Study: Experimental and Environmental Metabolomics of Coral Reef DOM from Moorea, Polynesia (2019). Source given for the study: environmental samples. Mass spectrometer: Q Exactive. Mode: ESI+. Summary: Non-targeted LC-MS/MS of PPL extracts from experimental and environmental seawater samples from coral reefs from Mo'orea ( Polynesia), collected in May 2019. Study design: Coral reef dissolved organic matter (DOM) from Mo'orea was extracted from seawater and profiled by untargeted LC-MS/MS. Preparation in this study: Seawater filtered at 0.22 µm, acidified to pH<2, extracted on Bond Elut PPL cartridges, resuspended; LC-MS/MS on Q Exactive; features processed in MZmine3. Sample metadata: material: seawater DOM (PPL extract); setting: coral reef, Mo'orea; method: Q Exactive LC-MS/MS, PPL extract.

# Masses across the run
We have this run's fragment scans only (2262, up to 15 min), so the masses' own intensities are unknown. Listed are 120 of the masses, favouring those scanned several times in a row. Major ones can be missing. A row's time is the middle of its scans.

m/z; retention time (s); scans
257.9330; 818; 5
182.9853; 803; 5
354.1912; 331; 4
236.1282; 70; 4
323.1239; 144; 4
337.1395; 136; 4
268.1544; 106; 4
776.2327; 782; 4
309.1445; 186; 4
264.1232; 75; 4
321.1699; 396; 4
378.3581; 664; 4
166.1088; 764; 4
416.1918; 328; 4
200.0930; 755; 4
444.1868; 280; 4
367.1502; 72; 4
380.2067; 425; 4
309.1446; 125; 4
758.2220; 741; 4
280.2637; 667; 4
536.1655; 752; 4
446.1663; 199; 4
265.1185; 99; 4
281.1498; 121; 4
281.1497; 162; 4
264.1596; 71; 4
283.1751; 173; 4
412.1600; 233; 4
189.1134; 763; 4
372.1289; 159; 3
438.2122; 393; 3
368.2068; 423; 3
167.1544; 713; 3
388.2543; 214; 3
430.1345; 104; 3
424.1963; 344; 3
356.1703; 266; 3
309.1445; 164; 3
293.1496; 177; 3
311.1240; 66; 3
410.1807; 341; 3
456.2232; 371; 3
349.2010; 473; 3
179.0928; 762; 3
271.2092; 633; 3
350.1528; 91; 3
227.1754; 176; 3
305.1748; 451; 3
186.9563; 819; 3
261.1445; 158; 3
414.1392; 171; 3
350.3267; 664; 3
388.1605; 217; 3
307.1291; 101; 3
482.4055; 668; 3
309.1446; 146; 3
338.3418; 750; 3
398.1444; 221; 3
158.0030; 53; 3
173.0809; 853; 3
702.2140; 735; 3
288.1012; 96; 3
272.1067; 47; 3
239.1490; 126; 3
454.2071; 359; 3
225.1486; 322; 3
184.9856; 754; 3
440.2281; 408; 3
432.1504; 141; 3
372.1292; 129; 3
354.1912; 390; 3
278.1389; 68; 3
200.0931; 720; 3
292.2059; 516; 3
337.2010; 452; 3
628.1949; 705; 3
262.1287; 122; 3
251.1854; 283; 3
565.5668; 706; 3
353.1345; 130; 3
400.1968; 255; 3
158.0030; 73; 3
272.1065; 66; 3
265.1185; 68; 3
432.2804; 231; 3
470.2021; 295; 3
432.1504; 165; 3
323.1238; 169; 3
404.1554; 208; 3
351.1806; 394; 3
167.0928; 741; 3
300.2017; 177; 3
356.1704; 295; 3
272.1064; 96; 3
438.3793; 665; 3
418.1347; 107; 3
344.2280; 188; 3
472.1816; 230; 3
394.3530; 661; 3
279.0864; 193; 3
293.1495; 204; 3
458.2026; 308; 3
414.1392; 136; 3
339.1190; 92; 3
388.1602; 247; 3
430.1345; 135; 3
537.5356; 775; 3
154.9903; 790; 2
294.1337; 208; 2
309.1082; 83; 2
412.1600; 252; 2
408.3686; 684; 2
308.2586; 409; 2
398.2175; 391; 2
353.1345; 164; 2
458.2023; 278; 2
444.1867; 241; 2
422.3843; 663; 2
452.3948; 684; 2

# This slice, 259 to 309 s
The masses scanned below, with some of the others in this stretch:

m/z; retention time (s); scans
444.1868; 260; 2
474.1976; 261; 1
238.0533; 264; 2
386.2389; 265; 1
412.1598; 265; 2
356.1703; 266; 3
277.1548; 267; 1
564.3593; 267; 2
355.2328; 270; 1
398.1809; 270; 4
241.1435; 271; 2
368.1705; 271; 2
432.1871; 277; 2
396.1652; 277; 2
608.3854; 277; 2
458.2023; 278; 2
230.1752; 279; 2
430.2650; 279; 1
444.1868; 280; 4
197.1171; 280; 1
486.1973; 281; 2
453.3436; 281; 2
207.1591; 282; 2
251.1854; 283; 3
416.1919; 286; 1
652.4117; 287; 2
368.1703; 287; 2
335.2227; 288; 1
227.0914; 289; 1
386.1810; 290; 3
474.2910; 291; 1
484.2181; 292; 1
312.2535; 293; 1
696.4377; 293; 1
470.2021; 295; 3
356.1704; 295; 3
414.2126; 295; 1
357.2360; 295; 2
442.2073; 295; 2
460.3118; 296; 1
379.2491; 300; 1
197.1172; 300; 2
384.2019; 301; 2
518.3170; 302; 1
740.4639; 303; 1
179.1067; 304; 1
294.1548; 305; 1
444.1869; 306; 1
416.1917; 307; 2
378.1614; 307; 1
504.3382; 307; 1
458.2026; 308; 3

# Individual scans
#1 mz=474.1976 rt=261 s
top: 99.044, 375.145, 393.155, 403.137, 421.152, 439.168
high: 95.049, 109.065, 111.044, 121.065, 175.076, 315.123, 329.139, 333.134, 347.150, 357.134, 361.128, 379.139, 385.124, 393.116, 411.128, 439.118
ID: Ion C21H32NO11+, likely [M+NH4]+ of C21H28O11; structure open. Estimated probability 0.94.
Peak formulas, by exact mass:
95.049 C6H7O+
99.044 C5H7O2+
109.065 C7H9O+
111.044 C6H7O2+
121.065 C8H9O+
175.076 C11H11O2+
315.123 C18H19O5+
329.139 C19H21O5+
333.134 C18H21O6+
347.150 C19H23O6+
357.134 C20H21O6+
361.128 C19H21O7+
375.145 C20H23O7+
379.139 C19H23O8+
393.155 C20H25O8+
411.128 C19H23O10+

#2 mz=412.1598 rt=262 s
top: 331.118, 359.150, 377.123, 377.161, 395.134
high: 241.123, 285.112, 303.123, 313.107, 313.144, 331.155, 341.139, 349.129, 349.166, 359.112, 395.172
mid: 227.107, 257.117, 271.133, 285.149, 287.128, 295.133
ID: Ion C19H26NO9+, likely [M+NH4]+ of C19H22O9; structure open. Estimated probability 0.91.
Peak formulas, by exact mass:
227.107 C15H15O2+
241.123 C16H17O2+
257.117 C16H17O3+
271.133 C17H19O3+
285.112 C17H17O4+
285.149 C18H21O3+
287.128 C17H19O4+
303.123 C17H19O5+
313.107 C18H17O5+
331.118 C18H19O6+
349.129 C18H21O7+ (loss of CH5NO2)
359.112 C19H19O7+ (loss of 2 H2O + NH3)
377.123 C19H21O8+ (loss of H2O + NH3)
395.134 C19H23O9+ (loss of NH3)

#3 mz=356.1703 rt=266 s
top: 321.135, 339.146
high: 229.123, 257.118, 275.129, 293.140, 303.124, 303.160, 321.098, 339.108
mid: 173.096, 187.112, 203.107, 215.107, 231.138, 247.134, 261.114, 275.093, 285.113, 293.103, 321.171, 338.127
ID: Ion C17H26NO7+, likely [M+NH4]+ of C17H22O7; structure open. Estimated probability 0.96.
Peak formulas, by exact mass:
173.096 C12H13O+
187.112 C13H15O+
203.107 C13H15O2+
215.107 C14H15O2+
229.123 C15H17O2+
231.138 C15H19O2+
247.134 C15H19O3+
257.118 C16H17O3+
275.129 C16H19O4+
285.113 C17H17O4+
303.124 C17H19O5+ (loss of 2 H2O + NH3)

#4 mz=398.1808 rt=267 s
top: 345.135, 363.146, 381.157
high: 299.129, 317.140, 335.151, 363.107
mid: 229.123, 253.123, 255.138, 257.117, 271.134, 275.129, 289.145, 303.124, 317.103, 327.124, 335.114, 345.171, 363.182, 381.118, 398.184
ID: Ion C19H28NO8+, likely [M+NH4]+ of C19H24O8; structure open.

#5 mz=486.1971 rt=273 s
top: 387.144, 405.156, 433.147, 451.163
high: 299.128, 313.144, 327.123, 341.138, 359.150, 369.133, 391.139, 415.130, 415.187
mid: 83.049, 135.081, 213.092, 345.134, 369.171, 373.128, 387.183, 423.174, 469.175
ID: The ion is C22H32NO11+. Estimated probability 1.00.
Peak formulas, by exact mass:
83.049 C5H7O+
135.081 C9H11O+
213.092 C14H13O2+
313.144 C19H21O4+
327.123 C19H19O5+
341.138 C20H21O5+
345.134 C19H21O6+
359.150 C20H23O6+
369.133 C21H21O6+
373.128 C20H21O7+
387.144 C21H23O7+
391.139 C20H23O8+
405.156 C21H25O8+
423.174 C17H29NO11+•

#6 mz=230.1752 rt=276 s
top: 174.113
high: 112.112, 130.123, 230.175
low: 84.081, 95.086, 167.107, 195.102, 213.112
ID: [M+H]+ of C12H23NO3, probably Icaridin, CCC(C)OC(=O)N1CCCCC1CCO. Estimated probability 0.81. Likely class: Piperidines.
Peak formulas, by exact mass:
112.112 C7H14N+
130.123 C7H16NO+ (piece *N1CCCCC1CCO)
174.113 C8H16NO3+ (piece *OC(=O)N1CCCCC1CCO)
230.175 C12H24NO3+ precursor
Chance of each structure for C12H23NO3 [M+H]+:
Icaridin, CCC(C)OC(=O)N1CCCCC1CCO: 0.81
something else: 0.19

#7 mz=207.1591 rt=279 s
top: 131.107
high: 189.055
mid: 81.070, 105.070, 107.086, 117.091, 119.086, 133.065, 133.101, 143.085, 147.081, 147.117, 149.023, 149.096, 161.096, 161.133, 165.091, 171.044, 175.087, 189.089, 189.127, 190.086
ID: Ion C10H23O4+, likely [M+H]+ of C10H22O4; structure open.

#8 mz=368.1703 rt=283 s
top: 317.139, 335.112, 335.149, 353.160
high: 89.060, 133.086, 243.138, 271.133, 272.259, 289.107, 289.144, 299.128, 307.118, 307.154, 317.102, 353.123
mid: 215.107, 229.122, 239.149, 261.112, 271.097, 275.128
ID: Best ion formula, uncertain: C18H26NO7+. Estimated probability 0.81.
Peak formulas, by exact mass:
89.060 C4H9O2+
133.086 C6H13O3+
215.107 C14H15O2+
229.122 C15H17O2+
243.138 C16H19O2+
261.112 C15H17O4+
271.097 C16H15O4+
271.133 C17H19O3+
275.128 C16H19O4+ (loss of C2H7NO3)
289.107 C16H17O5+
289.144 C17H21O4+ (loss of CH5NO3)
307.118 C16H19O6+ (loss of C2H7NO)
307.154 C17H23O5+ (loss of CH3NO2)

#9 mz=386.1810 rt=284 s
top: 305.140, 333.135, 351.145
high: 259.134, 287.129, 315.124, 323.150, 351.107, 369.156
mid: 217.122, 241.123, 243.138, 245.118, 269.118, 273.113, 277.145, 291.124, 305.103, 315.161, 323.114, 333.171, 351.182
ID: Ion C18H28NO8+, likely [M+NH4]+ of C18H24O8; structure open.

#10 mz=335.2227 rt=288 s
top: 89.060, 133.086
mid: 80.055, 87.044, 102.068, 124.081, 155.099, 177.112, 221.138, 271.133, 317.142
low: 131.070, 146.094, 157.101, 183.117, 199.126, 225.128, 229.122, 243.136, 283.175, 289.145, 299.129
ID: Ion C20H31O4+, likely [M+H]+ of C20H30O4; structure open. Estimated probability 0.79.
Peak formulas, by exact mass:
87.044 C4H7O2+
Chance of each structure for C20H30O4 [M+H]+:
Prostaglandin J2, CCCCCC(O)C=CC1C(=O)C=CC1CC=CCCCC(=O)O: 0.10
something else: 0.90

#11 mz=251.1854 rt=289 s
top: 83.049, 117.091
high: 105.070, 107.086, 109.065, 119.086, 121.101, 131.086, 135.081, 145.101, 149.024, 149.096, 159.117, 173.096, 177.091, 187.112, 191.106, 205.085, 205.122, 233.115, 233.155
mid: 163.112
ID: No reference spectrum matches. Tentative formulas, best first: C12H27O5+ 0.14. Small ions: 117.091 C6H13O2+.

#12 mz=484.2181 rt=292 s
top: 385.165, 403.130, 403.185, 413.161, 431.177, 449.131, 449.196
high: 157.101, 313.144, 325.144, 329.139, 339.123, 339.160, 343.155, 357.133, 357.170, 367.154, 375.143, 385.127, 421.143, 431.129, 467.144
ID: Ion C23H34NO10+, likely [M+NH4]+ of C23H30O10; structure open.

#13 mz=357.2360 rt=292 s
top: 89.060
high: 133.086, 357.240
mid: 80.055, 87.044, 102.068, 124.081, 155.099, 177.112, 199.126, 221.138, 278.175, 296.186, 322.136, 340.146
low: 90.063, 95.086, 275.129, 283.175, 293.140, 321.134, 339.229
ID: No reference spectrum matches. No confident formula. Small ions: 133.086 C6H13O3+, 89.060 C4H9O2+, 87.044 C4H7O2+. Commonly read as 133.086 (polyethylene glycol unit), 89.060 (polyethylene glycol unit), though other structures fit.

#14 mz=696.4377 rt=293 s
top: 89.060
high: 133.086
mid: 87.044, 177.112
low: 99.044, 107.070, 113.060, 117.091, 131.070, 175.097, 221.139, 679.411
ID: [M+NH4]+ of C30H62O16, probably HO-PEG15-OH, OCCOCCOCCOCCOCCOCCOCCOCCOCCOCCOCCOCCOCCOCCOCCO. Estimated probability 0.89. Likely class: Organooxygen compounds.
Peak formulas, by exact mass:
87.044 C4H7O2+
89.060 C4H9O2+ (piece *CCOCCO)
131.070 C6H11O3+
133.086 C6H13O3+ (piece *CCOCCOCCO)
177.112 C8H17O4+ (piece *CCOCCOCCOCCO)
Chance of each structure for C30H62O16 [M+NH4]+:
HO-PEG15-OH, OCCOCCOCCOCCOCCOCCOCCOCCOCCOCCOCCOCCOCCOCCOCCO: 0.89
something else: 0.11

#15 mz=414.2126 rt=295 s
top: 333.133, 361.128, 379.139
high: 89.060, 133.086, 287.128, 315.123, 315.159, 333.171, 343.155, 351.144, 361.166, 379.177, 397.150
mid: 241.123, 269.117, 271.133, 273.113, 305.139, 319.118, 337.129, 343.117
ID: Ion C20H32NO8+, likely [M+NH4]+ of C20H28O8; structure open. Estimated probability 0.97.
Peak formulas, by exact mass:
89.060 C4H9O2+
133.086 C6H13O3+
269.117 C17H17O3+
271.133 C17H19O3+
287.128 C17H19O4+
305.139 C17H21O5+
315.123 C18H19O5+
315.159 C19H23O4+
319.118 C17H19O6+
333.133 C18H21O6+
333.171 C19H25O5+
337.129 C17H21O7+
343.155 C20H23O5+
351.144 C18H23O7+
361.166 C20H25O6+ (loss of 2 H2O + NH3)

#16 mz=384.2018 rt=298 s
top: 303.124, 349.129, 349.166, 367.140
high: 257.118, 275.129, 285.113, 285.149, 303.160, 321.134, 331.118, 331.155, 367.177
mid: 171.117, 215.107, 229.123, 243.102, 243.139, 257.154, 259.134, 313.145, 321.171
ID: Ion C19H30NO7+, likely [M+NH4]+ of C19H26O7; structure open. Estimated probability 0.99.
Peak formulas, by exact mass:
171.117 C13H15+
243.139 C16H19O2+
257.118 C16H17O3+
257.154 C17H21O2+
259.134 C16H19O3+
275.129 C16H19O4+
285.113 C17H17O4+
285.149 C18H21O3+
303.124 C17H19O5+
303.160 C18H23O4+
313.145 C19H21O4+
321.134 C17H21O6+
321.171 C18H25O5+ (loss of CH5NO2)
331.155 C19H23O5+ (loss of 2 H2O + NH3)

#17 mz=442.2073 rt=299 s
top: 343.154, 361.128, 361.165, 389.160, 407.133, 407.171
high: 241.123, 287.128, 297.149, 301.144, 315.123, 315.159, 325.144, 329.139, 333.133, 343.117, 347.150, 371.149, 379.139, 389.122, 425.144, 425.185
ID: Ion C21H32NO9+, likely [M+NH4]+ of C21H28O9; structure open. Estimated probability 0.90.
Peak formulas, by exact mass:
241.123 C16H17O2+
297.149 C19H21O3+
301.144 C18H21O4+
315.123 C18H19O5+
315.159 C19H23O4+
325.144 C20H21O4+
329.139 C19H21O5+
333.133 C18H21O6+
343.117 C19H19O6+
343.154 C20H23O5+
347.150 C19H23O6+
361.128 C19H21O7+
361.165 C20H25O6+
371.149 C21H23O6+
379.139 C19H23O8+
389.160 C21H25O7+ (loss of 2 H2O + NH3)
407.171 C21H27O8+ (loss of H2O + NH3)

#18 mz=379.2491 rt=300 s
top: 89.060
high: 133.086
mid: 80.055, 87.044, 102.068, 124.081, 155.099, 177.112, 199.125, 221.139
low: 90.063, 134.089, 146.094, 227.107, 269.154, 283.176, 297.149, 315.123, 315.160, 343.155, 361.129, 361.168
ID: Best ion formula, uncertain: C22H35O5+. Estimated probability 0.74.
Peak formulas, by exact mass:
87.044 C4H7O2+

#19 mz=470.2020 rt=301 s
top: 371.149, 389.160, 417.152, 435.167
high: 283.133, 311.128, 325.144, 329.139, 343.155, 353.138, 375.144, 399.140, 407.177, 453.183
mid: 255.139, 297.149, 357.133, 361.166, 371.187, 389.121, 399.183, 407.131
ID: Ion C22H32NO10+, likely [M+NH4]+ of C22H28O10; structure open. Estimated probability 0.95.
Peak formulas, by exact mass:
255.139 C17H19O2+
297.149 C19H21O3+
311.128 C19H19O4+
325.144 C20H21O4+
329.139 C19H21O5+
343.155 C20H23O5+
353.138 C21H21O5+
357.133 C20H21O6+
361.166 C20H25O6+
371.149 C21H23O6+
375.144 C20H23O7+
389.160 C21H25O7+

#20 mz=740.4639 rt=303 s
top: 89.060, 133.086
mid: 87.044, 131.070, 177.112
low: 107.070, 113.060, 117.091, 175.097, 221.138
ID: [M+NH4]+ of C32H66O17, probably HO-PEG16-OH, OCCOCCOCCOCCOCCOCCOCCOCCOCCOCCOCCOCCOCCOCCOCCOCCO. Estimated probability 0.84. Likely class: Organooxygen compounds.
Peak formulas, by exact mass:
87.044 C4H7O2+
89.060 C4H9O2+ (piece *CCOCCO)
131.070 C6H11O3+
133.086 C6H13O3+ (piece *CCOCCOCCO)
177.112 C8H17O4+ (piece *CCOCCOCCOCCO)
Chance of each structure for C32H66O17 [M+NH4]+:
HO-PEG16-OH, OCCOCCOCCOCCOCCOCCOCCOCCOCCOCCOCCOCCOCCOCCOCCOCCO: 0.84
something else: 0.16

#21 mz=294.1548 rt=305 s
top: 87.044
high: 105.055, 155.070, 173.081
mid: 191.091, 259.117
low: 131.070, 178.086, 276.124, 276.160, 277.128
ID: [M+NH4]+ of C12H20O7; best candidate, uncertain: 3R-[3R-(3R-Hydroxybutyryloxy)-butyryloxy)buteric acid, CC(O)CC(=O)OC(C)CC(=O)OC(C)CC(=O)O. Estimated probability 0.70. Likely class: Carboxylic acids and derivatives.
Peak formulas, by exact mass:
87.044 C4H7O2+
105.055 C4H9O3+
155.070 C8H11O3+
173.081 C8H13O4+
191.091 C8H15O5+
259.117 C12H19O6+ (loss of H2O + NH3)
Chance of each structure for C12H20O7 [M+NH4]+:
3R-[3R-(3R-Hydroxybutyryloxy)-butyryloxy)buteric acid, CC(O)CC(=O)OC(C)CC(=O)OC(C)CC(=O)O: 0.70
something else: 0.30

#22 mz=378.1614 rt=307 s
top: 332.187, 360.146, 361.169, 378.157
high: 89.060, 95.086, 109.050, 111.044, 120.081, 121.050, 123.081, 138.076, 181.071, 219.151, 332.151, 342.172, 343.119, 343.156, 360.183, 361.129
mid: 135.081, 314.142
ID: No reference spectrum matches. No confident formula. Small ions: 135.081 C9H11O+, 123.081 C8H11O+, 121.050 C4H9O4+, 120.081 C8H10N+, 111.044 C6H7O2+, 109.050 C3H9O4+, 95.086 C7H11+, 89.060 C4H9O2+. Commonly read as 120.081 (phenylalanine immonium), 89.060 (polyethylene glycol unit), though other structures fit.

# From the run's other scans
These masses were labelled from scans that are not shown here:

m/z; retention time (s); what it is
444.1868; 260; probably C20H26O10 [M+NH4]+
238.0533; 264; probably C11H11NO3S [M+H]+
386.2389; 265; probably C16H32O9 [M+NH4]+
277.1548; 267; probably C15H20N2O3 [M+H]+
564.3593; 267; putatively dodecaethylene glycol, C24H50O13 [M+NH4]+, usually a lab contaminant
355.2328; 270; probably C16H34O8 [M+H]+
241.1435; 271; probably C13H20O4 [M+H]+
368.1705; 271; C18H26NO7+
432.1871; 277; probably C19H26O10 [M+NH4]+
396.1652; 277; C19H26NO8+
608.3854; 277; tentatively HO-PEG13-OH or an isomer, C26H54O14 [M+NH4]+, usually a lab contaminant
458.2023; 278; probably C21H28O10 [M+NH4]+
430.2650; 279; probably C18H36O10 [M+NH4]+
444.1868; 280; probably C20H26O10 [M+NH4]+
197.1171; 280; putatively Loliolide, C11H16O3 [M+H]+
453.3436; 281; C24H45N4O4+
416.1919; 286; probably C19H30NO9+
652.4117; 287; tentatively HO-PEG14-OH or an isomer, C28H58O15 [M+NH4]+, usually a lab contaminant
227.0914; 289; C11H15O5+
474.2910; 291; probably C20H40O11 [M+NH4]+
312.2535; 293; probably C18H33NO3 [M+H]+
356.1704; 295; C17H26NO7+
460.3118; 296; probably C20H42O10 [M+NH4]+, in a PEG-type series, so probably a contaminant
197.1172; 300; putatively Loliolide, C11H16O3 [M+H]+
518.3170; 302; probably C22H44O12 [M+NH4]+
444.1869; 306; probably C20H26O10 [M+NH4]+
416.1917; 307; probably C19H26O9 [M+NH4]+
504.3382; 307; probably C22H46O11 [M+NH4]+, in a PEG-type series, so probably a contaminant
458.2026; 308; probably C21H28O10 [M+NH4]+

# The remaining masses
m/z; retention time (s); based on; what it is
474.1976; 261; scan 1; probably C21H28O11 [M+NH4]+
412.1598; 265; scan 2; probably C19H22O9 [M+NH4]+
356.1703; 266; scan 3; probably C17H22O7 [M+NH4]+
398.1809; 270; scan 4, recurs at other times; probably C19H24O8 [M+NH4]+ (perhaps background, or a peak's tail)
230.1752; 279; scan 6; likely Icaridin, C12H23NO3 [M+H]+
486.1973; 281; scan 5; C22H32NO11+
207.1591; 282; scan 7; probably C10H22O4 [M+H]+
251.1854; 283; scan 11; not assigned
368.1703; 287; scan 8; tentatively C18H26NO7+
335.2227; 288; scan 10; probably C20H30O4 [M+H]+, in a PEG-type series, so probably a contaminant
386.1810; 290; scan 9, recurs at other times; probably C18H24O8 [M+NH4]+ (perhaps background, or a peak's tail)
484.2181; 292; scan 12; probably C23H30O10 [M+NH4]+
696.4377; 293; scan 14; likely HO-PEG15-OH, C30H62O16 [M+NH4]+, usually a lab contaminant
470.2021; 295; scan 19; probably C22H28O10 [M+NH4]+
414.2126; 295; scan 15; probably C20H28O8 [M+NH4]+
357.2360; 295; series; probably an ethoxylated polymer, one of a series with steps of C2H4O
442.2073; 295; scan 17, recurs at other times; probably C21H28O9 [M+NH4]+ (perhaps background, or a peak's tail)
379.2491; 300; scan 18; tentatively C22H35O5+, in a PEG-type series, so probably a contaminant
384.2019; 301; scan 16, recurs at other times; probably C19H26O7 [M+NH4]+ (perhaps background, or a peak's tail)
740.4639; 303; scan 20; likely HO-PEG16-OH, C32H66O17 [M+NH4]+, usually a lab contaminant
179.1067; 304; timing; probably [M+H-H2O]+ of the molecule that gives 197.1172 (putatively Loliolide)
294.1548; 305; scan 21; tentatively 3R-[3R-(3R-Hydroxybutyryloxy)-butyryloxy)buteric acid, C12H20O7 [M+NH4]+
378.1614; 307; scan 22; not assigned

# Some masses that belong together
- At 300 s, 2 masses probably come from one molecule, putatively Loliolide (C11H16O3): 197.1172 [M+H]+ and 179.1067 [M+H-H2O]+.